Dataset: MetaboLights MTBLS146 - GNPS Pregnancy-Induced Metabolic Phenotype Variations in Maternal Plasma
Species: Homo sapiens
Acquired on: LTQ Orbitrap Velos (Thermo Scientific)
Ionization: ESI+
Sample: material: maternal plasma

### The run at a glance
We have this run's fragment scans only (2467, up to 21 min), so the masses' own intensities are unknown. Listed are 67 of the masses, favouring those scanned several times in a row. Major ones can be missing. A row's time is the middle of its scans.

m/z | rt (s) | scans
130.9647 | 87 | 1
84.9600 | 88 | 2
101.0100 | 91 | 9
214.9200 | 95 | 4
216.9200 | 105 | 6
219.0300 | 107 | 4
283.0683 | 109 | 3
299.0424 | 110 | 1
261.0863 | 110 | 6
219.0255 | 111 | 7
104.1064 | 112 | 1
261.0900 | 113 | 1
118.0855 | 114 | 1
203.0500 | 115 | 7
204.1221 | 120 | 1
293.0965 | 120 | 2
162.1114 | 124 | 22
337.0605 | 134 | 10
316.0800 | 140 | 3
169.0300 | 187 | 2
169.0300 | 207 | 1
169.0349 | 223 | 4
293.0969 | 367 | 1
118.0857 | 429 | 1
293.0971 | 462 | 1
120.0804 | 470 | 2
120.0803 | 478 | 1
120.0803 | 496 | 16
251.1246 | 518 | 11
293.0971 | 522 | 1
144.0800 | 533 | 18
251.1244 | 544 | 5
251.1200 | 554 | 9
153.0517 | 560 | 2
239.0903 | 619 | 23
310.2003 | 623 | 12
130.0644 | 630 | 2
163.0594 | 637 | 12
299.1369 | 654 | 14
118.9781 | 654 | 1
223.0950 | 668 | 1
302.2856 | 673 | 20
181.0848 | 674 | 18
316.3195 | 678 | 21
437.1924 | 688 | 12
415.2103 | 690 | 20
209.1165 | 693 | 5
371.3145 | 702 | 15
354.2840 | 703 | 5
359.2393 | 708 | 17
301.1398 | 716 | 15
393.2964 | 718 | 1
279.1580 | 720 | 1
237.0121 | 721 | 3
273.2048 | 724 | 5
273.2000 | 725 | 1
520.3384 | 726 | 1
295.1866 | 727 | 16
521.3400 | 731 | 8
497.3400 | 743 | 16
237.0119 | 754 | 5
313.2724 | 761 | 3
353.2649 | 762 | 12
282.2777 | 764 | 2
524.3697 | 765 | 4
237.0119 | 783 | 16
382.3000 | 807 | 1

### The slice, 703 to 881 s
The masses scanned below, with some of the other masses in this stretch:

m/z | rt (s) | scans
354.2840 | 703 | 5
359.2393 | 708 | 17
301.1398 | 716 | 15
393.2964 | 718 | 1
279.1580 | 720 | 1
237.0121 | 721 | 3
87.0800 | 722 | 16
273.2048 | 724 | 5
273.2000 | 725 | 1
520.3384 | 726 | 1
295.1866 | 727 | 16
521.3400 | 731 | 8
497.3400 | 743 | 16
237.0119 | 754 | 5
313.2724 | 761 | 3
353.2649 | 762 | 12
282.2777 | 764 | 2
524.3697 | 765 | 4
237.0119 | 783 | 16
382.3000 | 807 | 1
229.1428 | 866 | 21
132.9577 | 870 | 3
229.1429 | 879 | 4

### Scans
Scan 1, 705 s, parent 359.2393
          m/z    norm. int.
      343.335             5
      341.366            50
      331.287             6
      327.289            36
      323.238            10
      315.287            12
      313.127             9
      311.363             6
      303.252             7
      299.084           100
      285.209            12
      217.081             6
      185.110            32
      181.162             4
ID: Reads as siloxane background ion. A better scan would help confirm this.

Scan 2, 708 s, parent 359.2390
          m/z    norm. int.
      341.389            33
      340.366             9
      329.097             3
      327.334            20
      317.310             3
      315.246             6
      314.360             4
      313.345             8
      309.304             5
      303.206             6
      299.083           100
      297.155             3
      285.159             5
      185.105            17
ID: Reads as siloxane background ion. A better scan would help confirm this.

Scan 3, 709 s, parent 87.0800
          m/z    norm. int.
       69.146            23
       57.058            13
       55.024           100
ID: Tentative composition C5H11O+. Some main peaks are unassigned, so the spectrum may be mixed.

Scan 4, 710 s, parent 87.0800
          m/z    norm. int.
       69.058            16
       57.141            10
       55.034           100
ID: Tentative composition C5H11O+. A better scan would help confirm this. Some main peaks are unassigned, so the spectrum may be mixed.

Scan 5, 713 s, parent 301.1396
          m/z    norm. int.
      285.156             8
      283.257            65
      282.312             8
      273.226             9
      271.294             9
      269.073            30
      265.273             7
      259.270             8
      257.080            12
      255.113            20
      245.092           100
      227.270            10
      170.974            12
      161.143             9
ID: Tentative composition C16H22NaO4+. Another ion of the same compound would help confirm this. Some main peaks are unassigned, so the spectrum may be mixed.

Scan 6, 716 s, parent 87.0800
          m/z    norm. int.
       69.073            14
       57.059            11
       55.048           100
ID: Tentative composition C5H11O+. A better scan would help confirm this. Some main peaks are unassigned, so the spectrum may be mixed.

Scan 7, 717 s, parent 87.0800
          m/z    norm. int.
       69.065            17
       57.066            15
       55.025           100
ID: Tentative composition C5H11O+. A better scan would help confirm this. Some main peaks are unassigned, so the spectrum may be mixed.

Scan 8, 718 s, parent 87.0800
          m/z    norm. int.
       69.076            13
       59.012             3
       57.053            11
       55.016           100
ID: Tentative composition C5H11O+. A better scan would help confirm this. Some main peaks are unassigned, so the spectrum may be mixed.

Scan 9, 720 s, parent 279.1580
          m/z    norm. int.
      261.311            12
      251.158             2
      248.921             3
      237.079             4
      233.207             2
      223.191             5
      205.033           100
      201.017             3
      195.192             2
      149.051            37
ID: Tentative composition C16H23O4+. A better scan would help confirm this. Some main peaks are unassigned, so the spectrum may be mixed.

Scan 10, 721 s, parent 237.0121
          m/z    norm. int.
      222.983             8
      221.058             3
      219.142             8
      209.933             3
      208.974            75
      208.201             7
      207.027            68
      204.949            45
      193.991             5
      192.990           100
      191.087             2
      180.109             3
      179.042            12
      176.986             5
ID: Reads as inorganic or metal-containing ion. A better scan would help confirm this.

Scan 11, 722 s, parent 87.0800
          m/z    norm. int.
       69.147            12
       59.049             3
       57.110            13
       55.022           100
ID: Tentative composition C5H11O+. Some main peaks are unassigned, so the spectrum may be mixed.

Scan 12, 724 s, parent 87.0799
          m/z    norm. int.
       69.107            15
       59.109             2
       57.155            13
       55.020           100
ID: Tentative composition C5H11O+. A better scan would help confirm this. Some main peaks are unassigned, so the spectrum may be mixed.

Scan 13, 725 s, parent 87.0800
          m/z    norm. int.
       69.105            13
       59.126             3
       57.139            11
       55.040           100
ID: Tentative composition C5H11O+. A better scan would help confirm this. Some main peaks are unassigned, so the spectrum may be mixed.

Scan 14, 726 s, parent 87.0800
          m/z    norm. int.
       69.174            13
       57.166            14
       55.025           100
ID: Tentative composition C5H11O+. A better scan would help confirm this. Some main peaks are unassigned, so the spectrum may be mixed.

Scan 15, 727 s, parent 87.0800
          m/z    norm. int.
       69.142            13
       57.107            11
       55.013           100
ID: Tentative composition C5H11O+. A better scan would help confirm this. Some main peaks are unassigned, so the spectrum may be mixed.

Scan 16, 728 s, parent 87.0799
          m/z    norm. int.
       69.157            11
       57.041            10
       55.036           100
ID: Tentative composition C5H11O+. A better scan would help confirm this. Some main peaks are unassigned, so the spectrum may be mixed.

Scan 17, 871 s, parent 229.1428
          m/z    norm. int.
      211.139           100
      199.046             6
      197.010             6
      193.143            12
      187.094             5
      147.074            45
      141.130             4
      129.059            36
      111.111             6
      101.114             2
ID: Tentative composition C12H21O4+. A better scan would help confirm this. Some main peaks are unassigned, so the spectrum may be mixed.

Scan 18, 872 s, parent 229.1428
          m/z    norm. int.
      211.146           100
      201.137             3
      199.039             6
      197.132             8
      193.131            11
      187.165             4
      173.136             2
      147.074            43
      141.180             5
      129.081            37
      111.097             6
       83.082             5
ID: Tentative composition C12H21O4+. A better scan would help confirm this. Some main peaks are unassigned, so the spectrum may be mixed.

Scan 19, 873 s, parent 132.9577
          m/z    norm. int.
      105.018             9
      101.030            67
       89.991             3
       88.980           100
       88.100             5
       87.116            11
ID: Reads as inorganic or metal-containing ion. A better scan would help confirm this.

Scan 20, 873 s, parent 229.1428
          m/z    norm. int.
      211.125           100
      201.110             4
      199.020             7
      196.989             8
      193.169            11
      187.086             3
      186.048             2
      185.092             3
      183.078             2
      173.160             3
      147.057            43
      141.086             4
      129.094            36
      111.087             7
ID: Tentative composition C12H21O4+. A better scan would help confirm this. Some main peaks are unassigned, so the spectrum may be mixed.

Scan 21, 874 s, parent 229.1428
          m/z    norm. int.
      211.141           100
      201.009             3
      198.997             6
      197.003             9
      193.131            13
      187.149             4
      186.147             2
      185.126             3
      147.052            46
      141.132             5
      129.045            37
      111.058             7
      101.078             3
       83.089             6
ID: Tentative composition C12H21O4+. A better scan would help confirm this. Some main peaks are unassigned, so the spectrum may be mixed.

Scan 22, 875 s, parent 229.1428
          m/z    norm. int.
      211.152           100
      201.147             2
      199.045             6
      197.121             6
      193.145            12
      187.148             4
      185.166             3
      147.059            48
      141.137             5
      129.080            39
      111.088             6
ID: Tentative composition C12H21O4+. A better scan would help confirm this. Some main peaks are unassigned, so the spectrum may be mixed.

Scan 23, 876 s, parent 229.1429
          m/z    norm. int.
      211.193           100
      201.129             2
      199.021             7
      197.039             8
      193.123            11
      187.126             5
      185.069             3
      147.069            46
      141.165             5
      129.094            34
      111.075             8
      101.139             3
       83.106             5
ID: Tentative composition C12H21O4+. A better scan would help confirm this. Some main peaks are unassigned, so the spectrum may be mixed.

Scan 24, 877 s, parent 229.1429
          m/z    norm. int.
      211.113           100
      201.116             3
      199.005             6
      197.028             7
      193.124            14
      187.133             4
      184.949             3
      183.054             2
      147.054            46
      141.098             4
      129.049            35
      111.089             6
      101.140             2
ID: Tentative composition C12H21O4+. A better scan would help confirm this. Some main peaks are unassigned, so the spectrum may be mixed.

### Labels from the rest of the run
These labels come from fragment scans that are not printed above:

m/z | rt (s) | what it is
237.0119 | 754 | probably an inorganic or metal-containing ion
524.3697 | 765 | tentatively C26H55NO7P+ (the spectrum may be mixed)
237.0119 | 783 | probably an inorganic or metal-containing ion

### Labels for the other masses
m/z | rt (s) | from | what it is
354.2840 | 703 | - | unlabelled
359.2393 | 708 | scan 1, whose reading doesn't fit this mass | unlabelled
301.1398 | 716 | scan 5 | tentatively C16H22NaO4+ (the spectrum may be mixed)
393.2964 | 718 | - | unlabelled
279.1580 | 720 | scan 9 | tentatively C16H23O4+ (the spectrum may be mixed)
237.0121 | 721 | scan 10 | probably an inorganic or metal-containing ion
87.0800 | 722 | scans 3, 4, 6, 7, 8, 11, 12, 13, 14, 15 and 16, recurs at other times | tentatively C5H11O+ (the spectrum may be mixed) (perhaps background, or a peak's tail)
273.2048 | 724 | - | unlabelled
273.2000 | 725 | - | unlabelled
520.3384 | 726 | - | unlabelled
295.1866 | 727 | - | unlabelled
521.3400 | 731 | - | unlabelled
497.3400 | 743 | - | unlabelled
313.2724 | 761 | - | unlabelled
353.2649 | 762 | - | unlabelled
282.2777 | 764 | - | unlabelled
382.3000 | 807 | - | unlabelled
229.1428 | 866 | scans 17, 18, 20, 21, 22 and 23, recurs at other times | tentatively C12H21O4+ (the spectrum may be mixed) (perhaps background, or a peak's tail)
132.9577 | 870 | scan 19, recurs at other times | probably an inorganic or metal-containing ion (perhaps background, or a peak's tail)
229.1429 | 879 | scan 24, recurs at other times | tentatively C12H21O4+ (the spectrum may be mixed) (perhaps background, or a peak's tail)